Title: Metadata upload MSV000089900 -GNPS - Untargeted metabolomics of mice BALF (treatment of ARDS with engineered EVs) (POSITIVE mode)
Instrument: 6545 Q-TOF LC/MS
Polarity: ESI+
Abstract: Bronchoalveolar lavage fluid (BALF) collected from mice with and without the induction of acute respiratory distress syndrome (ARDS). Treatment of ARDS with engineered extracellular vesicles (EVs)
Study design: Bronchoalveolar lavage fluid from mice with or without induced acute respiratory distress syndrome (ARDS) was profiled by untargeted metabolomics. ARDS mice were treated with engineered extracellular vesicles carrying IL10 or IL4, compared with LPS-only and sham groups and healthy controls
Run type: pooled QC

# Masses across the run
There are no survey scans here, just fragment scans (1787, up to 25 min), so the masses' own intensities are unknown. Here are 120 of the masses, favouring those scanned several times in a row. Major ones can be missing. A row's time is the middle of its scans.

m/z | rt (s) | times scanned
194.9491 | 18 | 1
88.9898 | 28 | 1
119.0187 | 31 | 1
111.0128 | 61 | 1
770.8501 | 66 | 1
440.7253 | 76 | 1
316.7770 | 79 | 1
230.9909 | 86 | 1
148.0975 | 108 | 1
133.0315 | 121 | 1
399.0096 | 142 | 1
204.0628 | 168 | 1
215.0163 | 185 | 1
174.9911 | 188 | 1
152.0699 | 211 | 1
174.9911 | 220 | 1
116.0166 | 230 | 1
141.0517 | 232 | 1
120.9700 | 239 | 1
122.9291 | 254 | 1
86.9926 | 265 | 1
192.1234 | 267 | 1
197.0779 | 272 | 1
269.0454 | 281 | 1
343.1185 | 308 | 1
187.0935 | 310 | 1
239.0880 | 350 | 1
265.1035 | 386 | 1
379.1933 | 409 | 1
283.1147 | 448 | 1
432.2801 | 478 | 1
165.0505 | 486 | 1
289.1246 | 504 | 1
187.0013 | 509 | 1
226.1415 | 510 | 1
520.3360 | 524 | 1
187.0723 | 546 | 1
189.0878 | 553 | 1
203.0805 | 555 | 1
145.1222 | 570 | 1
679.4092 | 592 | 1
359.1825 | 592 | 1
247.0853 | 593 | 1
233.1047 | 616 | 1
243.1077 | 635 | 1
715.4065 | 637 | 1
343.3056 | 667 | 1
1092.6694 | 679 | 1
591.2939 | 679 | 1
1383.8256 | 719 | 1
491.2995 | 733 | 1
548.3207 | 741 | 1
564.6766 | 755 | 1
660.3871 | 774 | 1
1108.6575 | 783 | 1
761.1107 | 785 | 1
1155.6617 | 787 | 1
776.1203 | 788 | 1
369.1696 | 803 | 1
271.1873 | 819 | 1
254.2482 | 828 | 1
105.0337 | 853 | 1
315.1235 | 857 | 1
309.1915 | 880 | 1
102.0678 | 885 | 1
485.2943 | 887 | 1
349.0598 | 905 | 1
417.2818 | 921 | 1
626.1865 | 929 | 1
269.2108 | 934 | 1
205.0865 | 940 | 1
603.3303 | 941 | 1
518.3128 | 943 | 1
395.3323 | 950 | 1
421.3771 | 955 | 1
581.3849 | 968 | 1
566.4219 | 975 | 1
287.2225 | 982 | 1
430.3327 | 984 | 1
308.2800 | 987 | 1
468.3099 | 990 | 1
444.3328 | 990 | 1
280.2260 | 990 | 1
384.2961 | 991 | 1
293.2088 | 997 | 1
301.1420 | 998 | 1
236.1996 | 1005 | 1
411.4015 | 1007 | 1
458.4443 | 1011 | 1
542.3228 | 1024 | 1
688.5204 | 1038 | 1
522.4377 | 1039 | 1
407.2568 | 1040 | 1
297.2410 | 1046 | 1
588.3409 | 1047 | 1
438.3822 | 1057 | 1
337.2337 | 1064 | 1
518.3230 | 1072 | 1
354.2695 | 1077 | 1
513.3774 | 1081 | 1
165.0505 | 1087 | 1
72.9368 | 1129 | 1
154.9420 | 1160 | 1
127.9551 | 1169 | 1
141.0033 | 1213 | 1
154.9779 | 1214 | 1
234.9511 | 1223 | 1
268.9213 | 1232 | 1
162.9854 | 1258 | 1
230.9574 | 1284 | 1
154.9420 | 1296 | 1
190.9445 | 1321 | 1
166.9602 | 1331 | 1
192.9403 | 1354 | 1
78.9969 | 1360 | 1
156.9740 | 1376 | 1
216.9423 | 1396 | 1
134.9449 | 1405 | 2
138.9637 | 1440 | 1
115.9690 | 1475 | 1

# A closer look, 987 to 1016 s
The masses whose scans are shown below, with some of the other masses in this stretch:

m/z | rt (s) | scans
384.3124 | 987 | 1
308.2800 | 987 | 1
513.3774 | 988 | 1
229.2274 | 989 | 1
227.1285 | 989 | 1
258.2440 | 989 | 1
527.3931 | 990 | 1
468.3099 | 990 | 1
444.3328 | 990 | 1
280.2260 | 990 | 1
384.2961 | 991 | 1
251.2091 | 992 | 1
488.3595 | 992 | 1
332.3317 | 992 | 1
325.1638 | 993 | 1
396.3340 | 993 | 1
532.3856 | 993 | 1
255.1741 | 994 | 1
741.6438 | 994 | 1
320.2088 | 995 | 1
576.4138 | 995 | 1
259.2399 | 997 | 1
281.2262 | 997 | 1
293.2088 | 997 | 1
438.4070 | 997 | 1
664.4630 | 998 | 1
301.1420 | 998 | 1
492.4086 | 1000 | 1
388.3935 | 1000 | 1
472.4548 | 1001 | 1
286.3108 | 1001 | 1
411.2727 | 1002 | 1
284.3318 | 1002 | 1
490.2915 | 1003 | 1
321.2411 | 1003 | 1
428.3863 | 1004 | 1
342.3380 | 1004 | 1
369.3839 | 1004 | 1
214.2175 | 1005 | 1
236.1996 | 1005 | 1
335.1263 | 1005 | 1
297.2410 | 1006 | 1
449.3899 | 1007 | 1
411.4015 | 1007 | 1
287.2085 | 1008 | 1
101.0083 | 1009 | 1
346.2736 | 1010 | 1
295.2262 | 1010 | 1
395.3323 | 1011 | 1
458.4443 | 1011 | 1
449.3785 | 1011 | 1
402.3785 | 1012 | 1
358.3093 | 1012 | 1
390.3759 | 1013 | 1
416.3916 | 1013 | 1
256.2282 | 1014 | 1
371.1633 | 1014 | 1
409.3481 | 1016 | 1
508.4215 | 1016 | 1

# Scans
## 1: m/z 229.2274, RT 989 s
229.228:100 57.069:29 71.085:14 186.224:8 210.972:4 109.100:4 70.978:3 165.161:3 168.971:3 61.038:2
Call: [M+H]+ of C13H28N2O; a weak lead is dodecylurea, CCCCCCCCCCCCNC(N)=O or something close to it. This scan alone may not settle the call. Confidence 0.68.
Peaks: m/z 229.228 precursor | m/z 109.100 C8H13+ | m/z 71.085 C5H11+ | m/z 57.069 C4H9+

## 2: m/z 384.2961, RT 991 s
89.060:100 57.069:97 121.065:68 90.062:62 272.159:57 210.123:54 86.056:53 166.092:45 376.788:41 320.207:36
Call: Not annotated.

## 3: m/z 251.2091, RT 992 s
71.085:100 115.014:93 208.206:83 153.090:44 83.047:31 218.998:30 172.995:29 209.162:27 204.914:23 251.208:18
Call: Comes out with scan 1, and the two masses fit one molecule, C13H28N2O, as [M+H]+ there and [M+Na]+ here. That would make the ion C13H28N2NaO+.

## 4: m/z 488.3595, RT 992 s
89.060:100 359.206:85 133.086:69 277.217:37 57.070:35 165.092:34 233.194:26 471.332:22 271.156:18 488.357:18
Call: [M+NH4]+ of C26H46O7, probably CC(C)(C)CC(C)(C)c1ccc(OCCOCCOCCOCCOCCOCCO)cc1. Confidence 0.76. Class: Benzene and substituted derivatives.
Peaks: m/z 488.357 precursor | m/z 471.332 C26H47O7+ (NH3 lost) | m/z 359.206 C18H31O7+ from *c1ccc(OCCOCCOCCOCCOCCOCCO)cc1 | m/z 271.156 C14H23O5+ | m/z 57.070 C4H9+ from *C(C)(C)C
Possible structures for C26H46O7 [M+NH4]+ (probability): CC(C)(C)CC(C)(C)c1ccc(OCCOCCOCCOCCOCCOCCO)cc1: 0.76 | something else: 0.24

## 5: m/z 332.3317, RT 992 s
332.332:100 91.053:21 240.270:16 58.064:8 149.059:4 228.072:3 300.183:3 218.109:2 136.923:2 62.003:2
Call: Ion formula C23H42N+; adduct and structure open. This scan alone may not settle the call.

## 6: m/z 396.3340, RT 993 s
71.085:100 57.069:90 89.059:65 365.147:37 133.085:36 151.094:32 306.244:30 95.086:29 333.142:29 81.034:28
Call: Best ion formula, uncertain: C20H46NO6+.

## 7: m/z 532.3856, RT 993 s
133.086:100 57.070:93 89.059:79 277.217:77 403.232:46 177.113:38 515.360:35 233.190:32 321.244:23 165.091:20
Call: [M+NH4]+ of C28H50O8, probably CC(C)(C)CC(C)(C)c1ccc(OCCOCCOCCOCCOCCOCCOCCO)cc1. Confidence 0.78. Class: Benzene and substituted derivatives.
Peaks: m/z 515.360 C28H51O8+ (NH3 lost) | m/z 403.232 C20H35O8+ from *c1ccc(OCCOCCOCCOCCOCCOCCOCCO)cc1 | m/z 277.217 C18H29O2+ from *CCOCCOc1ccc(C(C)(C)CC(C)(C)C)cc1 | m/z 233.190 C16H25O+ from *CCOc1ccc(C(C)(C)CC(C)(C)C)cc1 | m/z 165.091 C10H13O2+ | m/z 57.070 C4H9+ from *C(C)(C)C
Possible structures for C28H50O8 [M+NH4]+ (probability): CC(C)(C)CC(C)(C)c1ccc(OCCOCCOCCOCCOCCOCCOCCO)cc1: 0.78 | something else: 0.22

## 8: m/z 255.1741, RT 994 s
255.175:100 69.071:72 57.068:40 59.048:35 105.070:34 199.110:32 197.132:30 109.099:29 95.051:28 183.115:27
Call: Best ion formula, uncertain: C18H23O+. Confidence 0.56.
Peaks: m/z 255.175 precursor | m/z 199.110 C14H15O+ (C4H8 lost) | m/z 197.132 C15H17+ (C3H6O lost) | m/z 183.115 C14H15+ (C4H8O lost) | m/z 105.070 C8H9+ | m/z 69.071 C5H9+ | m/z 59.048 C3H7O+ | m/z 57.068 C4H9+

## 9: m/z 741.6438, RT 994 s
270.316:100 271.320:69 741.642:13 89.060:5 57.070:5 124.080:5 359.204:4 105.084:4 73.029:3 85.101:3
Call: No confident match or formula.

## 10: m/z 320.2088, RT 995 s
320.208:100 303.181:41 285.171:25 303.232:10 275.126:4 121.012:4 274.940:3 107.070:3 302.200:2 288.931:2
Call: Precursor loses NH3 to 303.181, H2O + NH3 to 285.171.

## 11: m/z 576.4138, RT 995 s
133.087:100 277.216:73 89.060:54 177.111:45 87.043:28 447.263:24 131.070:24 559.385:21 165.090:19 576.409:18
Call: [M+NH4]+ of C30H54O9; best candidate, uncertain: Anapoe-X-114, CC(C)(C)CC(C)(C)c1ccc(OCCOCCOCCOCCOCCOCCOCCOCCO)cc1. Confidence 0.51.
Peaks: m/z 576.409 precursor | m/z 559.385 C30H55O9+ (NH3 lost) | m/z 277.216 C18H29O2+ | m/z 177.111 C8H17O4+ | m/z 165.090 C10H13O2+ | m/z 133.087 C6H13O3+ | m/z 131.070 C6H11O3+ | m/z 89.060 C4H9O2+ | m/z 87.043 C4H7O2+
Possible structures for C30H54O9 [M+NH4]+ (probability): Anapoe-X-114, CC(C)(C)CC(C)(C)c1ccc(OCCOCCOCCOCCOCCOCCOCCOCCO)cc1: 0.51 | CCCCCCCCc1ccc(OCCOCCOCCOCCOCCOCCOCCOCCO)cc1: 0.11 | something else: 0.38

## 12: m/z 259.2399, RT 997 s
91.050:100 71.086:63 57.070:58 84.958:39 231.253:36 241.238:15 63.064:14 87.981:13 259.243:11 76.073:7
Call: No confident match or formula.

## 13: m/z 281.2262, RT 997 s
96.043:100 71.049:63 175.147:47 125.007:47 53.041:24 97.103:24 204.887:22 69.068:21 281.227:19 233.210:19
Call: No annotation.

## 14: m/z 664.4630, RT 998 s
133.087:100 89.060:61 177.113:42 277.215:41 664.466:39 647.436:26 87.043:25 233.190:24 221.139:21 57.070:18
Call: Ion C34H66NO11+, likely [M+NH4]+ of C34H62O11; structure open. Confidence 0.95.
Peaks: m/z 664.466 precursor | m/z 647.436 C34H63O11+ (NH3 lost) | m/z 277.215 C18H29O2+ | m/z 233.190 C16H25O+ | m/z 221.139 C10H21O5+ | m/z 177.113 C8H17O4+ | m/z 133.087 C6H13O3+ | m/z 89.060 C4H9O2+ | m/z 87.043 C4H7O2+ | m/z 57.070 C4H9+
Possible structures for C34H62O11 [M+NH4]+ (probability): Oxtoxynol-10, CC(C)(C)CC(C)(C)c1ccc(OCCOCCOCCOCCOCCOCCOCCOCCOCCOCCO)cc1: 0.48 | CCCCCCCCc1ccc(OCCOCCOCCOCCOCCOCCOCCOCCOCCOCCO)cc1: 0.10 | something else: 0.42

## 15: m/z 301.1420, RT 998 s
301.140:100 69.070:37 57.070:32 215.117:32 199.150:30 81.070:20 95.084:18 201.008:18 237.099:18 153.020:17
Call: Best ion formula, uncertain: C16H22NaO4+. The call may need more than this one scan.

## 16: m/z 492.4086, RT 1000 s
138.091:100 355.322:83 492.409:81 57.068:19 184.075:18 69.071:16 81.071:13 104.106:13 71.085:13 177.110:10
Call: Candidate ion formulas, none certain: C30H54NO4+ 0.24; C27H58NO4S+ 0.23.

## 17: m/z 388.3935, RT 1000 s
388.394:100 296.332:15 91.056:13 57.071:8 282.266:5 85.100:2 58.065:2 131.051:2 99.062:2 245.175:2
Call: [M]+ of C27H50N; a weak lead is N-Benzyldimethylstearyl ammonium, CCCCCCCCCCCCCCCCCC[N+](C)(C)Cc1ccccc1 or something close to it.

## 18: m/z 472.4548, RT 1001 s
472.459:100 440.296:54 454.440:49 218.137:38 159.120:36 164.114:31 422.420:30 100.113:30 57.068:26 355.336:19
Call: Precursor loses H2O to 454.440.

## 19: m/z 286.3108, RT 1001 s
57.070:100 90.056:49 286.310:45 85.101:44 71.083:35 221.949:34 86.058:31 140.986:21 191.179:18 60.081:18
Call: Best ion formula, uncertain: C18H40NO+. Much of the strong signal is not assigned to this ion.

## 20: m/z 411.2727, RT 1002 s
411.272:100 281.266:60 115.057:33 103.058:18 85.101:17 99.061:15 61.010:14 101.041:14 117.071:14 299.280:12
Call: No confident match or formula.

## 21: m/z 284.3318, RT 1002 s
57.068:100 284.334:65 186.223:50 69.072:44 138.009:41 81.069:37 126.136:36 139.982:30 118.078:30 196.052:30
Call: No annotation.

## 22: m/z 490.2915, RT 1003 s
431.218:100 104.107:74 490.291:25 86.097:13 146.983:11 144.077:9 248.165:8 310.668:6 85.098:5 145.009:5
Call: [M+Na]+ of C22H46NO7P. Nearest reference: LPC 14:0; the fit is partial. The spectrum gives chain length, not branching or attachment site. Belongs to lysophosphatidylcholine.
Peaks: m/z 490.291 precursor | m/z 431.218 C19H37NaO7P+ (C3H9N lost) | m/z 146.983 C4H4O4P+ | m/z 104.107 C5H14NO+ | m/z 86.097 C5H12N+

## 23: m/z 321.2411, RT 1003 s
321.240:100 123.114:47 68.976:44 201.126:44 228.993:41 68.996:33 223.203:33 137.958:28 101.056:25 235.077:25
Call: Best ion formula, uncertain: C18H34NaO3+. This ion alone may not settle the call.

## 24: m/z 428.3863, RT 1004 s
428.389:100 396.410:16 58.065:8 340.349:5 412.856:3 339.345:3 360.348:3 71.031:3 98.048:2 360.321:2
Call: Precursor loses C5H8 to 360.321.

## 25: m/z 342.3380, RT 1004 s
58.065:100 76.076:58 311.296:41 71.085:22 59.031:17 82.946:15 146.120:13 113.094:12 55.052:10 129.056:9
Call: Precursor loses CH5N to 311.296. Candidate ion formulas, none certain: C21H44NO2+ 0.77. If right, neutral C21H43NO2, [M+H]+. Assuming C21H44NO2+: fragments: 311.296 C20H39O2+, 76.076 C3H10NO+, 71.085 C5H11+, 58.065 C3H8N+.

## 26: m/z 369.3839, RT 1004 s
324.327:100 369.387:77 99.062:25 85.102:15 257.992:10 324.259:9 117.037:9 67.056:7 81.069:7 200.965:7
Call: Candidate ion formulas, none certain: C23H49N2O+ 0.08.

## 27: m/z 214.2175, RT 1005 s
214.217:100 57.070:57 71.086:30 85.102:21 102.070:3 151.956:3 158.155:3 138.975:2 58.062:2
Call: Ion formula C13H28NO+; adduct and structure open. Confidence 1.00.
Peaks: m/z 214.217 precursor | m/z 85.102 C6H13+ | m/z 71.086 C5H11+ | m/z 57.070 C4H9+

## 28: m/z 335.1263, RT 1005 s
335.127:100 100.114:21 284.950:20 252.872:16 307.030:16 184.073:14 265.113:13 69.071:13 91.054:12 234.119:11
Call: No annotation.

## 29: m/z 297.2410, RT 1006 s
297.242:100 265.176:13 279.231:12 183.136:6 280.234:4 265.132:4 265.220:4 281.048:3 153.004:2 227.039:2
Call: Best ion formula, uncertain: C18H33O3+. This scan alone may not settle the call.

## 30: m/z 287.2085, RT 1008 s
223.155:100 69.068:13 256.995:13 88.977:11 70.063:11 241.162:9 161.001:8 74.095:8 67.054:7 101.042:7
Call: No confident match or formula.

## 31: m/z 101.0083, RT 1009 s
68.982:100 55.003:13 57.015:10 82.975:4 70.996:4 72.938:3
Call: Precursor loses CH4O to 68.982, CH2O2 to 55.003.

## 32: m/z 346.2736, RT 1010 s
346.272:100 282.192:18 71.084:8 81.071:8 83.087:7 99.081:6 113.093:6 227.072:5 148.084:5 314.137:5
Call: Best ion formula, uncertain: C20H37NNaO2+. This ion alone may not settle the call.

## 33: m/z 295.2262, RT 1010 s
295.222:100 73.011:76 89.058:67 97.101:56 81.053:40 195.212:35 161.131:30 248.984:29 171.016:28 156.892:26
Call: Best ion formula, uncertain: C16H32NaO3+. This ion alone may not settle the call.

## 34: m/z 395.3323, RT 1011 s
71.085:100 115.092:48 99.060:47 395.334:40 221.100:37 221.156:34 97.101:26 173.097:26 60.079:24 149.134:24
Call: Unassigned.

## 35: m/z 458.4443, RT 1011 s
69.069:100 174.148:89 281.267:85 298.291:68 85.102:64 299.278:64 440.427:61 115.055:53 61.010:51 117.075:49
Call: Unassigned.

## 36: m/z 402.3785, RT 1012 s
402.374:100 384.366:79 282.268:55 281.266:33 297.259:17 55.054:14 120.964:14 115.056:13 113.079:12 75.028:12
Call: Precursor loses H2O to 384.366.

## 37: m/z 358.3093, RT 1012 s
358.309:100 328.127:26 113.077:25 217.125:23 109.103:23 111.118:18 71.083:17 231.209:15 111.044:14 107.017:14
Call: Best ion formula, uncertain: C22H41NNaO+. This ion alone may not settle the call.

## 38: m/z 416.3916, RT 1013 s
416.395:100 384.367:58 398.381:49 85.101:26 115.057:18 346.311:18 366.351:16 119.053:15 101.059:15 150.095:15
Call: Precursor loses H2O to 398.381. Candidate ion formulas, none certain: C25H54NOS+ 0.08.

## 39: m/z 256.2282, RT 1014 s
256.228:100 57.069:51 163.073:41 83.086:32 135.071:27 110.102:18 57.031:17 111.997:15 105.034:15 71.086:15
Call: Unknown.

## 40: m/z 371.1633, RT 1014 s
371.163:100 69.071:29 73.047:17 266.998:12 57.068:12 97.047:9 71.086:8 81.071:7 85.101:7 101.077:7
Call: No annotation.

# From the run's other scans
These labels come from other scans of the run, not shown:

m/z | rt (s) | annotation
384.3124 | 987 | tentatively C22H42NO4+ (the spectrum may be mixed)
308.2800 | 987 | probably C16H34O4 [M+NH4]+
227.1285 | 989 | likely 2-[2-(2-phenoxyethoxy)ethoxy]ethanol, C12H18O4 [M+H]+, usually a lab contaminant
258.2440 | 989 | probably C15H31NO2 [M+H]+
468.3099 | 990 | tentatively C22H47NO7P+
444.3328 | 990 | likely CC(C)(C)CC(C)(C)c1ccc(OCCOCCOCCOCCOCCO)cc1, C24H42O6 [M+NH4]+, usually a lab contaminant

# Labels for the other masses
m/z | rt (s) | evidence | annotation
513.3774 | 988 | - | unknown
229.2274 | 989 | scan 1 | tentatively dodecylurea or an isomer, C13H28N2O [M+H]+, usually a lab contaminant
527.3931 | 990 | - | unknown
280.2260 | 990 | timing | probably [M+Na]+ of the molecule that gives 258.2440 (C15H31NO2)
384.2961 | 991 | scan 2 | unknown
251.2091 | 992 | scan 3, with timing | probably [M+Na]+ of the molecule that gives 229.2274 (tentatively dodecylurea or an isomer), usually a lab contaminant
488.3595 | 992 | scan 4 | likely CC(C)(C)CC(C)(C)c1ccc(OCCOCCOCCOCCOCCOCCO)cc1, C26H46O7 [M+NH4]+, usually a lab contaminant
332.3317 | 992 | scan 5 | probably C23H42N+
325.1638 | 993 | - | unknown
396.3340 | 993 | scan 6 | tentatively C20H46NO6+
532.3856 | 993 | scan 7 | likely CC(C)(C)CC(C)(C)c1ccc(OCCOCCOCCOCCOCCOCCOCCO)cc1, C28H50O8 [M+NH4]+, usually a lab contaminant
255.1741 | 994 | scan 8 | tentatively C18H23O+
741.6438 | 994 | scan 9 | unknown
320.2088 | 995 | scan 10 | unknown
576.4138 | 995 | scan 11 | tentatively Anapoe-X-114, C30H54O9 [M+NH4]+, usually a lab contaminant
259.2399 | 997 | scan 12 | unknown
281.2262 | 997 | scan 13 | unknown
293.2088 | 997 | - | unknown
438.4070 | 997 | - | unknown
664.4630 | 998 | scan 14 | probably C34H62O11 [M+NH4]+
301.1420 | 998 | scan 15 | tentatively C16H22NaO4+
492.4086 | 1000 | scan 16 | unknown
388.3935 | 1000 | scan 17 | tentatively N-Benzyldimethylstearyl ammonium or an isomer, C27H50N [M]+, usually a lab contaminant
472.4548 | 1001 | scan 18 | unknown
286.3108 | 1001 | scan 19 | tentatively C18H40NO+ (the spectrum may be mixed)
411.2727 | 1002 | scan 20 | unknown
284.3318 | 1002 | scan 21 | unknown
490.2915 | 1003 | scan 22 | tentatively LPC 14:0 or an isomer, C22H46NO7P [M+Na]+
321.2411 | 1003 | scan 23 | tentatively C18H34NaO3+
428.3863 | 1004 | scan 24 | unknown
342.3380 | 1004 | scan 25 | unknown
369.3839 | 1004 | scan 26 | unknown
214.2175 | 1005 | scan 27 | C13H28NO+
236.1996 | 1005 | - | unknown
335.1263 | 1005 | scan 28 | unknown
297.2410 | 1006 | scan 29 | tentatively C18H33O3+
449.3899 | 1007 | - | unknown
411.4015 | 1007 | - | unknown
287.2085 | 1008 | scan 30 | unknown
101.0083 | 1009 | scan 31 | unknown
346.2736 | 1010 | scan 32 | tentatively C20H37NNaO2+
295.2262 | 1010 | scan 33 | tentatively C16H32NaO3+
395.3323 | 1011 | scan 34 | unknown
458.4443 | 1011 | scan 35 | unknown
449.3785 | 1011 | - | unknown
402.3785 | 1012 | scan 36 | unknown
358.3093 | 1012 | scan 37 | tentatively C22H41NNaO+
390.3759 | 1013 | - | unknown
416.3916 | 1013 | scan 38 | unknown
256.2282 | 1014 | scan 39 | unknown
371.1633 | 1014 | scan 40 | unknown
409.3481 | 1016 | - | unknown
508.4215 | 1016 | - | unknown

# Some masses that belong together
- At 989 s, 2 masses probably come from one molecule, tentatively dodecylurea or an isomer (C13H28N2O), usually a lab contaminant: 229.2274 [M+H]+ and 251.2091 [M+Na]+.
- At 989 s, 2 masses probably come from one molecule, C15H31NO2: 258.2440 [M+H]+ and 280.2260 [M+Na]+.